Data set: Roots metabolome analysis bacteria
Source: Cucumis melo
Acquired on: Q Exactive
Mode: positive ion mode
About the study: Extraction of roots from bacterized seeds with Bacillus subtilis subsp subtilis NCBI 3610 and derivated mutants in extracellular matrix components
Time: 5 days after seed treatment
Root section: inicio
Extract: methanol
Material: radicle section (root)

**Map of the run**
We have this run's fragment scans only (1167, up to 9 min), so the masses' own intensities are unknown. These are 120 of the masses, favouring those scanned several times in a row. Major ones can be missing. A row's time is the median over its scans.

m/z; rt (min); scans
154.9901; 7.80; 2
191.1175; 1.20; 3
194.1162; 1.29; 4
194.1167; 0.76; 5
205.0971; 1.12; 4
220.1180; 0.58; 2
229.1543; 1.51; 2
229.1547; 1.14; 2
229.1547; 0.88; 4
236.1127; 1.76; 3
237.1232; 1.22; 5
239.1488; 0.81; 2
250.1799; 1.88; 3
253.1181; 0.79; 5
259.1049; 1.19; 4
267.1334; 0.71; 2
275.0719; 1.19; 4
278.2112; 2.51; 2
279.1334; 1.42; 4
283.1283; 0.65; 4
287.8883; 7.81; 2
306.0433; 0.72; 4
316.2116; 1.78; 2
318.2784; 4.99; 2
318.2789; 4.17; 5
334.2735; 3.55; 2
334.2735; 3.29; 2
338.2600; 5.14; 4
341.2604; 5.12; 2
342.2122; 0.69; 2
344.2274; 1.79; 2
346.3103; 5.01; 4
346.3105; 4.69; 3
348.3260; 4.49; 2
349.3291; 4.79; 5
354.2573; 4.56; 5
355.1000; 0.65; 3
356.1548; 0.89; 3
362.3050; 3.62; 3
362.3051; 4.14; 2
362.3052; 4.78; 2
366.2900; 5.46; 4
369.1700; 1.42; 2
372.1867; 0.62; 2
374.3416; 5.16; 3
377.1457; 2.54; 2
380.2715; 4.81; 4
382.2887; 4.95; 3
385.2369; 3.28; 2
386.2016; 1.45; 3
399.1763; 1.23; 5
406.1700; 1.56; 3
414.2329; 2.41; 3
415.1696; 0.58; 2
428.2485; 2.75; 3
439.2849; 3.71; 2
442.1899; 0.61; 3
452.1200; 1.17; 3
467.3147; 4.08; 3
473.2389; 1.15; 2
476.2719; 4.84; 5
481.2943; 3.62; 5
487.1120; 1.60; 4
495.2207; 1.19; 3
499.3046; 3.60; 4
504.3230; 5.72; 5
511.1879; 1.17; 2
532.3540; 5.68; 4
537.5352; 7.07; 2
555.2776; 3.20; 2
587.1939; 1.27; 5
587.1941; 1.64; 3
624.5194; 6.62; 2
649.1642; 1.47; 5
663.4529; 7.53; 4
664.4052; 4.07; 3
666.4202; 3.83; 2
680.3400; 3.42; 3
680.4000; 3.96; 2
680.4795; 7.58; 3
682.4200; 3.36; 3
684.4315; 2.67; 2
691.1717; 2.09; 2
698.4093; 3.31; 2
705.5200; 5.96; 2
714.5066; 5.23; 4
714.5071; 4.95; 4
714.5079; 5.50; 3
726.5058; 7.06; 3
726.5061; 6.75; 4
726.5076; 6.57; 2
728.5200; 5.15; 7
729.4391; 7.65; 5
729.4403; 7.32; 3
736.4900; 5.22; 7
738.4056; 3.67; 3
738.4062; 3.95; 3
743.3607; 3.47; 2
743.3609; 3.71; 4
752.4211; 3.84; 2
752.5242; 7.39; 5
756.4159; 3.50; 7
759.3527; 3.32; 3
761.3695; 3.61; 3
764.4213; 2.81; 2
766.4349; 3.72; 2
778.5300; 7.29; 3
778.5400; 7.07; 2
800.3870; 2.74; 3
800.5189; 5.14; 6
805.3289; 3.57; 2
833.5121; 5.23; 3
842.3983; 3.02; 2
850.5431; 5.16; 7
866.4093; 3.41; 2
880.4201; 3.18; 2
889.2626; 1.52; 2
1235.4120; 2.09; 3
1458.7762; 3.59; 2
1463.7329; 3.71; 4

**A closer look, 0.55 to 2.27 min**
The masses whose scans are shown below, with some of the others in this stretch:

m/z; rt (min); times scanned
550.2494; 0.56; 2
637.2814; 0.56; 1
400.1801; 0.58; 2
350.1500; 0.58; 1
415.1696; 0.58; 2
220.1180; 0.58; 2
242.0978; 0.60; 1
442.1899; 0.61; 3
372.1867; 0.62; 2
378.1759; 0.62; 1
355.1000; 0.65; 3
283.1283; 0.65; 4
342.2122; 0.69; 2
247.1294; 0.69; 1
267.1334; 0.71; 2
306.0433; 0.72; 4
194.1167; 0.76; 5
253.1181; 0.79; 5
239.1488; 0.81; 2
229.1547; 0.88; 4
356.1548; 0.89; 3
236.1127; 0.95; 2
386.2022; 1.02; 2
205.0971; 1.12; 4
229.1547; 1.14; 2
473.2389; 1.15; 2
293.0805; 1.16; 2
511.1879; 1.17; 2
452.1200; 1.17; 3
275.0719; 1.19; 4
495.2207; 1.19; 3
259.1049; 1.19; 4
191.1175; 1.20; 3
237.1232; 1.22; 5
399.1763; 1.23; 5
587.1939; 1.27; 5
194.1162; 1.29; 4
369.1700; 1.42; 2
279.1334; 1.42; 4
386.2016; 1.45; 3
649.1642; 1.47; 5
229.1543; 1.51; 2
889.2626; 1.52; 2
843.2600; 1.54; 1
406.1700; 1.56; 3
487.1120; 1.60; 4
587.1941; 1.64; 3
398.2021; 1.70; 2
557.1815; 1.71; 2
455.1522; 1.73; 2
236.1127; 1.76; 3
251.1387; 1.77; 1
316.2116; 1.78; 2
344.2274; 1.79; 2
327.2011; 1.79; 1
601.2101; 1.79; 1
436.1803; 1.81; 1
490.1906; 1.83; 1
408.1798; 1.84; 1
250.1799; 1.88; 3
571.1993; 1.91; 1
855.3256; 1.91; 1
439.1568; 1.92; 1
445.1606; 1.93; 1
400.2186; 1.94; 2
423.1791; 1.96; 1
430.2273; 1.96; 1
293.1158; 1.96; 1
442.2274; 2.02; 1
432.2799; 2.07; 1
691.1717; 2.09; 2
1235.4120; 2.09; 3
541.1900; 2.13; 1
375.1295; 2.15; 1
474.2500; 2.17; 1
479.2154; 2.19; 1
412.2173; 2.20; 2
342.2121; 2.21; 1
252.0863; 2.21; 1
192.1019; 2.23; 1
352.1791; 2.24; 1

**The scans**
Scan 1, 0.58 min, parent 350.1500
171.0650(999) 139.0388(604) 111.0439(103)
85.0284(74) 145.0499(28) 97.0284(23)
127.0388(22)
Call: By mass alone: 139.0388 C7H7O3+, 111.0439 C6H7O2+, 85.0284 C4H5O2+. No confident formula. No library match.

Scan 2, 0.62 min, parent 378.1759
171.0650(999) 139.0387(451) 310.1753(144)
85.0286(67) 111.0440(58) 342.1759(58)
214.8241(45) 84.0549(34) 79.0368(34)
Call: Ion formula probably C16H28NO9+.
Annotated peaks: 85.0286 C4H5O2+ | 111.0440 C6H7O2+ | 139.0387 C7H7O3+ | 171.0650 C8H11O4+

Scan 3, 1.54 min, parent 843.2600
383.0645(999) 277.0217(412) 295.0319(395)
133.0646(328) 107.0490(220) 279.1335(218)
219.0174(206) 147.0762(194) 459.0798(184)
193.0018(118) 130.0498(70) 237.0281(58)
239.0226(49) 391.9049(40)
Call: By mass alone: 147.0762 C5H11N2O3+, 130.0498 C5H8NO3+, 107.0490 C7H7O+. No confident formula. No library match.

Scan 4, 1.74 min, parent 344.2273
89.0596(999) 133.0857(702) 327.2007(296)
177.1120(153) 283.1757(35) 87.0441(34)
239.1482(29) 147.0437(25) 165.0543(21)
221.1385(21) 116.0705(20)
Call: [M+NH4]+ of C14H30O8: heptaethylene glycol, OCCOCCOCCOCCOCCOCCOCCO. Likely class: Organooxygen compounds.
Ranked candidates for C14H30O8 [M+NH4]+: heptaethylene glycol, OCCOCCOCCOCCOCCOCCOCCO 96% | not listed 4%
Annotated peaks: 89.0596 C4H9O2+ from *CCOCCO | 133.0857 C6H13O3+ from *CCOCCOCCO | 177.1120 C8H17O4+ from *CCOCCOCCOCCO | 327.2007 C14H31O8+

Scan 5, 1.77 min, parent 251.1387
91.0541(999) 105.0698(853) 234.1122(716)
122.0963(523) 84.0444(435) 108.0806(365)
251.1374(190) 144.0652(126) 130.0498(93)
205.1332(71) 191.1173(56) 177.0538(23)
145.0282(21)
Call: Likely formula C13H18N2O3 ([M+H]+, ion C13H19N2O3+).
Ranked candidates for C13H18N2O3 [M+H]+: 2-amino-5-oxo-5-(2-phenylethylamino)pentanoic acid, NC(CCC(=O)NCCc1ccccc1)C(=O)O (in silico) 23% | not listed 77%
Annotated peaks: 84.0444 C4H6NO+ | 91.0541 C7H7+ | 105.0698 C8H9+ | 108.0806 C7H10N+ | 122.0963 C8H12N+ | 130.0498 C5H8NO3+ | 144.0652 C6H10NO3+ | 191.1173 C11H15N2O+ | 205.1332 C12H17N2O+ | 234.1122 C13H16NO3+ | 251.1374 precursor

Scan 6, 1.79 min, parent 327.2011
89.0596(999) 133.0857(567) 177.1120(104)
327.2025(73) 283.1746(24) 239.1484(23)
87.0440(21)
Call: Appears at about the same time as scan 4, and together they fit one molecule, C14H30O8, as [M+NH4]+ there and [M+H]+ here. So this ion is probably C14H31O8+.
Annotated peaks: 89.0596 C4H9O2+ | 133.0857 C6H13O3+ | 177.1120 C8H17O4+ | 327.2025 precursor

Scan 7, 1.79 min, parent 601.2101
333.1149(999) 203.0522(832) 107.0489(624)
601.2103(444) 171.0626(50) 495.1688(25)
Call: Likely formula C25H38O15 ([M+Na]+, ion C25H38NaO15+).
Ranked candidates for C25H38O15 [M+Na]+: CCC(C)(OC1OC(CO)C(O)C(O)C1O)C(O)C(=O)OCc1ccc(OC2OC(CO)C(O)C(O)C2O)cc1 (in silico) 11% | CCC(C)(O)C(OC1OC(CO)C(O)C(O)C1O)C(=O)OCc1ccc(OC2OC(CO)C(O)C(O)C2O)cc1 (in silico) 3% | not listed 86%
Annotated peaks: 107.0489 C7H7O+ | 171.0626 C6H12NaO4+ | 203.0522 C6H12NaO6+ | 333.1149 C12H22NaO9+ | 601.2103 precursor

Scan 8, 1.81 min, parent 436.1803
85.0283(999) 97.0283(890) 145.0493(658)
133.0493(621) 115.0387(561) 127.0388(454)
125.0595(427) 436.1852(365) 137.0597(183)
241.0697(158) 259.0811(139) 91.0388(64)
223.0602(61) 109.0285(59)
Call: Likely formula C18H26O11 ([M+NH4]+, ion C18H30NO11+).
Annotated peaks: 85.0283 C4H5O2+ | 91.0388 C3H7O3+ | 97.0283 C5H5O2+ | 109.0285 C6H5O2+ | 115.0387 C5H7O3+ | 125.0595 C7H9O2+ | 127.0388 C6H7O3+ | 133.0493 C5H9O4+ | 137.0597 C8H9O2+ | 145.0493 C6H9O4+ | 223.0602 C11H11O5+ | 241.0697 C11H13O6+ | 259.0811 C11H15O7+ | 436.1852 precursor

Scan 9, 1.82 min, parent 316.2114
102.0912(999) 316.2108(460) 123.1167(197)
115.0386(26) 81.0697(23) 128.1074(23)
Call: Likely formula C16H29NO5 ([M+H]+, ion C16H30NO5+).
Ranked candidates for C16H29NO5 [M+H]+: COC(=O)CCC(=O)OCCN1C(C)(C)CC(O)CC1(C)C 11% | CC1(C)CC(OC(=O)CCCC(=O)O)CC(C)(C)N1CCO (in silico) 3% | COC(=O)CCC(=O)OC1CC(C)(C)N(CCO)C(C)(C)C1 (in silico) 3% | not listed 83%
Annotated peaks: 102.0912 C5H12NO+ | 123.1167 C9H15+ | 316.2108 precursor

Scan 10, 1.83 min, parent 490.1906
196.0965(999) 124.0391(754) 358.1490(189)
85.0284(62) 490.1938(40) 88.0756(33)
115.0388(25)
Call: Composition C21H32NO12+; not identified further.
Annotated peaks: 85.0284 C4H5O2+ | 124.0391 C6H6NO2+ | 196.0965 C10H14NO3+ | 358.1490 C16H24NO8+ | 490.1938 precursor

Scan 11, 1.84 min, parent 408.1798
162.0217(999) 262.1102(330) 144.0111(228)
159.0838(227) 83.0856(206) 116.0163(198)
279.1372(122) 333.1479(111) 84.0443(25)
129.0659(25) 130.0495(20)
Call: Likely formula C16H29N3O7S ([M+H]+, ion C16H30N3O7S+). Likely class: Carboxylic acids and derivatives.
Annotated peaks: 83.0856 C6H11+ | 116.0163 C4H6NOS+ | 144.0111 C5H6NO2S+ | 159.0838 C8H15OS+ | 162.0217 C5H8NO3S+ | 262.1102 C11H20NO4S+ | 279.1372 C11H23N2O4S+ | 333.1479 C14H25N2O5S+

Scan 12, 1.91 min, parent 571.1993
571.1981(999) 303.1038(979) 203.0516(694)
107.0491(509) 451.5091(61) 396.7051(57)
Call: Composition C24H36NaO14+; not identified further.
Annotated peaks: 107.0491 C7H7O+ | 203.0516 C6H12NaO6+ | 303.1038 C11H20NaO8+ | 571.1981 precursor

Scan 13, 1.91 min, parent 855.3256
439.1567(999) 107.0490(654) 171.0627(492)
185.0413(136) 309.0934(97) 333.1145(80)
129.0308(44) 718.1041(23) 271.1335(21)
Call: Composition C38H56NaO20+; not identified further.
Annotated peaks: 107.0490 C7H7O+ | 129.0308 C7H6NaO+ | 171.0627 C6H12NaO4+ | 185.0413 C6H10NaO5+ | 309.0934 C13H18NaO7+ | 333.1145 C12H22NaO9+ | 439.1567 C19H28NaO10+

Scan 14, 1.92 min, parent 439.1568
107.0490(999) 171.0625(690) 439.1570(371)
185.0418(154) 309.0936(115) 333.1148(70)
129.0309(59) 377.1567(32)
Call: Composition C19H28NaO10+; not identified further.
Annotated peaks: 107.0490 C7H7O+ | 129.0309 C7H6NaO+ | 171.0625 C6H12NaO4+ | 185.0418 C6H10NaO5+ | 309.0936 C13H18NaO7+ | 333.1148 C12H22NaO9+ | 439.1570 precursor

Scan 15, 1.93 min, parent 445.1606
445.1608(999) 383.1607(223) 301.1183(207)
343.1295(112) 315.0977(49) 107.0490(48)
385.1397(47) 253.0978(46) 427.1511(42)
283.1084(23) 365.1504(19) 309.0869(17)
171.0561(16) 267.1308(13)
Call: Likely formula C17H30N2O8S ([M+Na]+, ion C17H30N2NaO8S+). This ion alone may not settle the call.
Annotated peaks: 107.0490 C7H7O+ | 171.0561 C5H12N2NaOS+ | 253.0978 C10H18N2NaO2S+ | 267.1308 C11H20N2NaO4+ | 283.1084 C11H20N2NaO3S+ | 309.0869 C12H18N2NaO4S+ | 315.0977 C11H20N2NaO5S+ | 343.1295 C13H24N2NaO5S+ | 365.1504 C16H26N2NaO4S+ | 383.1607 C16H28N2NaO5S+ | 385.1397 C15H26N2NaO6S+ | 427.1511 C17H28N2NaO7S+ | 445.1608 precursor

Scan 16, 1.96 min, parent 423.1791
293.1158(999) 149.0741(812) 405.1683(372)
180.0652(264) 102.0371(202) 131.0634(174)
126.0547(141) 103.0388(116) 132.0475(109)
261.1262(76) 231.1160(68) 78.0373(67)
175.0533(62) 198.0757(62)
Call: Appears at about the same time as scan 15, and the two masses fit one molecule, C17H30N2O8S, as [M+Na]+ there and [M+H]+ here. That would make the ion C17H31N2O8S+.
Ranked candidates for C17H30N2O8S [M+H]+: CC(C)(CO)C(O)C(=O)NCCC(=O)NCCSC(=O)CC(O)CCC(=O)O 11% | CC(O)(CC(=O)O)CC(=O)SCCNC(=O)CCNC(=O)C(O)C(C)(C)CO (in silico) 5% | not listed 84%
Annotated peaks: 78.0373 C2H8NS+ | 102.0371 C4H8NS+ | 103.0388 C4H7O3+ | 126.0547 C6H8NO2+ | 131.0634 C5H11N2S+ | 132.0475 C5H10NOS+ | 149.0741 C5H13N2OS+ | 180.0652 C9H10NO3+ | 198.0757 C9H12NO4+ | 231.1160 C10H19N2O2S+ | 261.1262 C11H21N2O3S+ | 293.1158 C11H21N2O5S+ | 405.1683 C17H29N2O7S+

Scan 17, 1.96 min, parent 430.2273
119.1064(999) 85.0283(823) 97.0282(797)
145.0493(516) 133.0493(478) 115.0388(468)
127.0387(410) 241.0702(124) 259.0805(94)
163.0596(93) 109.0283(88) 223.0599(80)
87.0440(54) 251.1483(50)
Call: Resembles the [M+NH4]+ spectrum of 3-Hexenylvicianoside (CCC=CCCOC1OC(COC2OCC(O)C(O)C2O)C(O)C(O)C1O, m/z 412.2177); the precursor differs by +H2O. (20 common, 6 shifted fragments) That gives C17H36NO11+. The scaffold is a hypothesis.
Annotated peaks: 85.0283 C4H5O2+ | 87.0440 C4H7O2+ | 97.0282 C5H5O2+ | 109.0283 C6H5O2+ | 115.0388 C5H7O3+ | 119.1064 C6H15O2+ | 127.0387 C6H7O3+ | 133.0493 C5H9O4+ | 145.0493 C6H9O4+ | 163.0596 C6H11O5+ | 223.0599 C11H11O5+ | 251.1483 C11H23O6+

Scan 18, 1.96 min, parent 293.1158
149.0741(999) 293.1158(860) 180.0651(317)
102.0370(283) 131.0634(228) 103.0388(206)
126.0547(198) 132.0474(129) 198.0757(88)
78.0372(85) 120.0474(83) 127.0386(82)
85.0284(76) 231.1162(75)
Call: Composition C11H21N2O5S+; not identified further.
Annotated peaks: 78.0372 C2H8NS+ | 85.0284 C4H5O2+ | 102.0370 C4H8NS+ | 103.0388 C4H7O3+ | 120.0474 C4H10NOS+ | 126.0547 C6H8NO2+ | 127.0386 C6H7O3+ | 131.0634 C5H11N2S+ | 132.0474 C5H10NOS+ | 149.0741 C5H13N2OS+ | 180.0651 C9H10NO3+ | 198.0757 C9H12NO4+ | 231.1162 C10H19N2O2S+ | 293.1158 precursor

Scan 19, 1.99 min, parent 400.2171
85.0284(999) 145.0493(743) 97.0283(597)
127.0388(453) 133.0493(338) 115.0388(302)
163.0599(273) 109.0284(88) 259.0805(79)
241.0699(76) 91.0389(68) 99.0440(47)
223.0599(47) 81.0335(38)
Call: Likely formula C16H30O10 ([M+NH4]+, ion C16H34NO10+). Likely class: Fatty Acyls.
Ranked candidates for C16H30O10 [M+NH4]+: CC(C)CCOC1OC(COC2OCC(O)C(O)C2O)C(O)C(O)C1O 13% | CCCCCOC1OC(COC2OCC(O)C(O)C2O)C(O)C(O)C1O (in silico) 7% | not listed 80%
Annotated peaks: 85.0284 C4H5O2+ | 91.0389 C3H7O3+ | 97.0283 C5H5O2+ | 99.0440 C5H7O2+ | 109.0284 C6H5O2+ | 115.0388 C5H7O3+ | 127.0388 C6H7O3+ | 133.0493 C5H9O4+ | 145.0493 C6H9O4+ | 163.0599 C6H11O5+

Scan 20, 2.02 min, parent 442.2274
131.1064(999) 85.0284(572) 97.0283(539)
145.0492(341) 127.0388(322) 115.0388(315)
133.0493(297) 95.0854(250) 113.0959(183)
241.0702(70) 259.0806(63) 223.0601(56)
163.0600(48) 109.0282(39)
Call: Likely formula C18H32O11 ([M+NH4]+, ion C18H36NO11+).
Annotated peaks: 85.0284 C4H5O2+ | 95.0854 C7H11+ | 97.0283 C5H5O2+ | 113.0959 C7H13O+ | 115.0388 C5H7O3+ | 127.0388 C6H7O3+ | 131.1064 C7H15O2+ | 133.0493 C5H9O4+ | 145.0492 C6H9O4+ | 163.0600 C6H11O5+ | 223.0601 C11H11O5+ | 241.0702 C11H13O6+

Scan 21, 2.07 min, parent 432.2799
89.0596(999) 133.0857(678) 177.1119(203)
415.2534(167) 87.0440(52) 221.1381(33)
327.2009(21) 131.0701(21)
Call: [M+NH4]+ of C18H38O10, probably Nonaethylene glycol, OCCOCCOCCOCCOCCOCCOCCOCCOCCO. Likely class: Organooxygen compounds.
Ranked candidates for C18H38O10 [M+NH4]+: Nonaethylene glycol, OCCOCCOCCOCCOCCOCCOCCOCCOCCO 88% | not listed 12%
Annotated peaks: 87.0440 C4H7O2+ | 89.0596 C4H9O2+ from *CCOCCO | 133.0857 C6H13O3+ from *CCOCCOCCO | 177.1119 C8H17O4+ from *CCOCCOCCOCCO | 415.2534 C18H39O10+

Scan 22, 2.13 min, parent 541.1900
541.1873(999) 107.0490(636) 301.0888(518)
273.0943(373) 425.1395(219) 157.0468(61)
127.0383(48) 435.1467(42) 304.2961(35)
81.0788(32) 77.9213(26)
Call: Likely formula C23H34O13 ([M+Na]+, ion C23H34NaO13+).
Annotated peaks: 107.0490 C7H7O+ | 127.0383 C6H7O3+ | 157.0468 C5H10NaO4+ | 273.0943 C10H18NaO7+ | 301.0888 C11H18NaO8+ | 425.1395 C18H26NaO10+ | 435.1467 C16H28NaO12+ | 541.1873 precursor

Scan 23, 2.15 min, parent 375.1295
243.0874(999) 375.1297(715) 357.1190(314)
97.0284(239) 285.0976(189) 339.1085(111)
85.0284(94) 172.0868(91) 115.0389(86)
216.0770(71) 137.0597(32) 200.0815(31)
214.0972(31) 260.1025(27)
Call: Likely formula C17H18N4O6 ([M+H]+, ion C17H19N4O6+).
Annotated peaks: 85.0284 C4H5O2+ | 97.0284 C5H5O2+ | 115.0389 C5H7O3+ | 172.0868 C10H10N3+ | 216.0770 C11H10N3O2+ | 243.0874 C12H11N4O2+ | 285.0976 C14H13N4O3+ | 339.1085 C17H15N4O4+ | 357.1190 C17H17N4O5+ | 375.1297 precursor

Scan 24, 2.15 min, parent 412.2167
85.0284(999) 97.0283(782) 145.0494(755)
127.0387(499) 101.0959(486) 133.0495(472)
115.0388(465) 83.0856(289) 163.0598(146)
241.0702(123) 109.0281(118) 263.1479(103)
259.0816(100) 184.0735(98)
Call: [M+NH4]+ of C17H30O10; probably 3-Hexenylvicianoside, CCC=CCCOC1OC(COC2OCC(O)C(O)C2O)C(O)C(O)C1O or a near isomer.
Ranked candidates for C17H30O10 [M+NH4]+: 3-Hexenylvicianoside, CCC=CCCOC1OC(COC2OCC(O)C(O)C2O)C(O)C(O)C1O 40% | CCC=CCCOC1OC(COC2OC(CO)C(O)C2O)C(O)C(O)C1O 9% | CCC=CCCOC1OC(COC2OCC(O)(CO)C2O)C(O)C(O)C1O 4% | not listed 47%
Annotated peaks: 83.0856 C6H11+ | 85.0284 C4H5O2+ | 97.0283 C5H5O2+ | 101.0959 C6H13O+ | 109.0281 C6H5O2+ | 115.0388 C5H7O3+ | 127.0387 C6H7O3+ | 133.0495 C5H9O4+ | 145.0494 C6H9O4+ | 163.0598 C6H11O5+ | 263.1479 C12H23O6+

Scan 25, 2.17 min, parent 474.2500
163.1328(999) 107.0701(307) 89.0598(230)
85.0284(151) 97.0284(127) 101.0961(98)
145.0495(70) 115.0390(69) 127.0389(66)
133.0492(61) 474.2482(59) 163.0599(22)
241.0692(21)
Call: By mass alone: 163.1328 C8H19O3+, 145.0495 C6H9O4+, 127.0389 C6H7O3+, 115.0390 C5H7O3+, 107.0701 C4H11O3+, 101.0961 C6H13O+, 97.0284 C5H5O2+, 89.0598 C4H9O2+, 85.0284 C4H5O2+. Often a marker: 89.0598 (polyethylene glycol unit); isomers are possible. Tentative formulas, best first: C26H36NO7+ 0.22. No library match.

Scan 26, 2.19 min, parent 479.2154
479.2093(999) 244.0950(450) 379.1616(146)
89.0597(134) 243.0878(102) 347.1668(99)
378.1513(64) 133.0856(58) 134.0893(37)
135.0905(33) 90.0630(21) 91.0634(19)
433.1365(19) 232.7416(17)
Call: By mass alone: 133.0856 C6H13O3+, 89.0597 C4H9O2+. Often a marker: 89.0597 (polyethylene glycol unit); isomers are possible. No confident formula. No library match.

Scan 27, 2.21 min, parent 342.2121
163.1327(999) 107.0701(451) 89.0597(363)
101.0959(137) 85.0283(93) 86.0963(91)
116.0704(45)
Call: [M+NH4]+ of C14H28O8; probably CCCCOCCOCCOC1OC(CO)C(O)C(O)C1O or a near isomer. Likely class: Organooxygen compounds.
Annotated peaks: 85.0283 C4H5O2+ | 89.0597 C4H9O2+ | 101.0959 C6H13O+ | 107.0701 C4H11O3+ | 163.1327 C8H19O3+

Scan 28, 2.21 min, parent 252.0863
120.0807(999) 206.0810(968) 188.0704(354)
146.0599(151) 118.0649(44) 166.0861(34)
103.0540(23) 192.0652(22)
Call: [M+H]+ of C12H13NO5, probably n-carboxyacetyl-d-phenylalanine, O=C(O)CC(=O)NC(Cc1ccccc1)C(=O)O.
Ranked candidates for C12H13NO5 [M+H]+: n-carboxyacetyl-d-phenylalanine, O=C(O)CC(=O)NC(Cc1ccccc1)C(=O)O 75% | not listed 25%
Annotated peaks: 118.0649 C8H8N+ | 120.0807 C8H10N+ phenylalanine immonium | 146.0599 C9H8NO+ | 188.0704 C11H10NO2+ | 206.0810 C11H12NO3+

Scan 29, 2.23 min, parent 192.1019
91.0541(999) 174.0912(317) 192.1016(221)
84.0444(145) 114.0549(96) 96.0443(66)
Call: Composition C11H14NO2+; not identified further.
Annotated peaks: 84.0444 C4H6NO+ | 91.0541 C7H7+ | 96.0443 C5H6NO+ | 114.0549 C5H8NO2+ | 174.0912 C11H12NO+ | 192.1016 precursor

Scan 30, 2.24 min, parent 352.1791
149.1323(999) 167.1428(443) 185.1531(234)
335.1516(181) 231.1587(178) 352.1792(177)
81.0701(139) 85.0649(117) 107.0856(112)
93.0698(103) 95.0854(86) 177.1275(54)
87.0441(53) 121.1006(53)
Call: Mass differences fit NH3 to 335.1516. Tentative formulas, best first: C15H30NO6S+ 0.85. Under C15H30NO6S+: fragments: 335.1516 C15H27O6S+, 231.1587 C12H23O4+, 185.1531 C11H21O2+, 177.1275 C12H17O+, 167.1428 C11H19O+, 149.1323 C11H17+, 121.1006 C9H13+, 107.0856 C8H11+, 95.0854 C7H11+, 93.0698 C7H9+, 87.0441 C4H7O2+, 85.0649 C5H9O+, 81.0701 C6H9+. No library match.

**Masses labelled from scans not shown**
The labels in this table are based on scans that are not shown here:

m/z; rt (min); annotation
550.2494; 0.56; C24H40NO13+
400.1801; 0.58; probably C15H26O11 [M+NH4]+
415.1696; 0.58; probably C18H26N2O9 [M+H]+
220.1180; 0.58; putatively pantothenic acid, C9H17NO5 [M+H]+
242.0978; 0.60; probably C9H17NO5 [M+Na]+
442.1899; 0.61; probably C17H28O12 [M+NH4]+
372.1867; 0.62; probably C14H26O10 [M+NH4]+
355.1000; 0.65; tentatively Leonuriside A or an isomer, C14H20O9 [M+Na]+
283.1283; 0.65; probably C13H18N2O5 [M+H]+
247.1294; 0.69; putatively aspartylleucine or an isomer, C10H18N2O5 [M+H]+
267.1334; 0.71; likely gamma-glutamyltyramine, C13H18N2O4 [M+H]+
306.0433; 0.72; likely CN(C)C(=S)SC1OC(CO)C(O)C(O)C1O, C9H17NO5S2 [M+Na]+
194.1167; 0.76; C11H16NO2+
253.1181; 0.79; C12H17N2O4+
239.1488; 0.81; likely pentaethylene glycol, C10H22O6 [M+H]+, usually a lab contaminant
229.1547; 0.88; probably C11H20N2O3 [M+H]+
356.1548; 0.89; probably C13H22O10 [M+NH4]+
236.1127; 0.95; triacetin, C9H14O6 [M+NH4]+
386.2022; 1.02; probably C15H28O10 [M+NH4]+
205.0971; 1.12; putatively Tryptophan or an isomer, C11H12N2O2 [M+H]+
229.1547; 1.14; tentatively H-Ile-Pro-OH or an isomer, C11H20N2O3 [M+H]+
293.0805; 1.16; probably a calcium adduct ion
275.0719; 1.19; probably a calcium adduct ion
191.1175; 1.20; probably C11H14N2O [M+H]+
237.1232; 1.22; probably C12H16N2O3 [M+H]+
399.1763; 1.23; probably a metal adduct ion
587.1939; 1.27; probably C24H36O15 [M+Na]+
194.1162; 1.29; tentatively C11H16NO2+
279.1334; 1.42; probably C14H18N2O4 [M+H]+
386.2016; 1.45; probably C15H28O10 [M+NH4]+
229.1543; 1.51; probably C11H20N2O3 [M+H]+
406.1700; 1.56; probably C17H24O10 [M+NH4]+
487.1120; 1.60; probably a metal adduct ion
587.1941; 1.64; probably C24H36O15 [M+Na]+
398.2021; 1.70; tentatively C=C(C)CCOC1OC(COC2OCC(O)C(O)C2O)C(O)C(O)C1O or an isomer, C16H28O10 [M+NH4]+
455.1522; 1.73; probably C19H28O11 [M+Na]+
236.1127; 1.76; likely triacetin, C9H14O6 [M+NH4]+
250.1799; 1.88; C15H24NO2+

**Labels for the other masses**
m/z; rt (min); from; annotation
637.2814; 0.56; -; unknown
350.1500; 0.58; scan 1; unknown
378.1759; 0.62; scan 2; tentatively C16H28NO9+
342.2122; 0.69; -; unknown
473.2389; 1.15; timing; probably [2M+H]+ of the molecule that gives 237.1232 (C12H16N2O3)
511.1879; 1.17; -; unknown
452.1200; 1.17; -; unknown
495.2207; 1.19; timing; probably [2M+Na]+ of the molecule that gives 237.1232 (C12H16N2O3)
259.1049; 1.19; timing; probably [M+Na]+ of the molecule that gives 237.1232 (C12H16N2O3)
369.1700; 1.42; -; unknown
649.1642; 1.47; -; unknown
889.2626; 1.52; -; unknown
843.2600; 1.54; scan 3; unknown
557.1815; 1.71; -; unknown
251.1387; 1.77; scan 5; probably C13H18N2O3 [M+H]+
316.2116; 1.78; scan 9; probably C16H29NO5 [M+H]+
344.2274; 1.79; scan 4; heptaethylene glycol, C14H30O8 [M+NH4]+, usually a lab contaminant
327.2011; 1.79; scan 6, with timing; probably [M+H]+ of the molecule that gives 344.2274 (heptaethylene glycol), usually a lab contaminant
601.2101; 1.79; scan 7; probably C25H38O15 [M+Na]+
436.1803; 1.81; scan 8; probably C18H26O11 [M+NH4]+
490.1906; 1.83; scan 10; C21H32NO12+
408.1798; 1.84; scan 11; probably C16H29N3O7S [M+H]+
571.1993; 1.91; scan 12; C24H36NaO14+
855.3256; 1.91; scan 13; C38H56NaO20+
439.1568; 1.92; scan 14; C19H28NaO10+
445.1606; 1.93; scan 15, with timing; probably [M+Na]+ of the molecule that gives 423.1791 (C17H30N2O8S)
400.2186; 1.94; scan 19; probably C16H30O10 [M+NH4]+
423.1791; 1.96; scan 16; probably C17H30N2O8S [M+H]+
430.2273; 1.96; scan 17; C17H36NO11+
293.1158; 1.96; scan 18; C11H21N2O5S+
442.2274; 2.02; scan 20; probably C18H32O11 [M+NH4]+
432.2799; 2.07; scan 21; likely Nonaethylene glycol, C18H38O10 [M+NH4]+, usually a lab contaminant
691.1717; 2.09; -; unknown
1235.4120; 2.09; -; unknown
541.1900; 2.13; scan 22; probably C23H34O13 [M+Na]+
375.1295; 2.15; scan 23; probably C17H18N4O6 [M+H]+
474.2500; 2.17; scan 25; unknown
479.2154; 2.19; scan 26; unknown
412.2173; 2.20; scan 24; likely 3-Hexenylvicianoside or an isomer, C17H30O10 [M+NH4]+
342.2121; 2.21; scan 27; likely CCCCOCCOCCOC1OC(CO)C(O)C(O)C1O or an isomer, C14H28O8 [M+NH4]+, usually a lab contaminant
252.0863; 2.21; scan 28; likely n-carboxyacetyl-d-phenylalanine, C12H13NO5 [M+H]+
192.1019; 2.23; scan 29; C11H14NO2+
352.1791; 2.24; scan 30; unknown

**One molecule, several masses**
- At 1.22 min, 4 masses probably come from one molecule, C12H16N2O3: 237.1232 [M+H]+, 259.1049 [M+Na]+, 473.2389 [2M+H]+ and 495.2207 [2M+Na]+.
- At 1.79 min, 2 masses probably come from one molecule, heptaethylene glycol (C14H30O8), usually a lab contaminant: 344.2274 [M+NH4]+ and 327.2011 [M+H]+.
- At 1.96 min, 2 masses probably come from one molecule, C17H30N2O8S: 423.1791 [M+H]+ and 445.1606 [M+Na]+.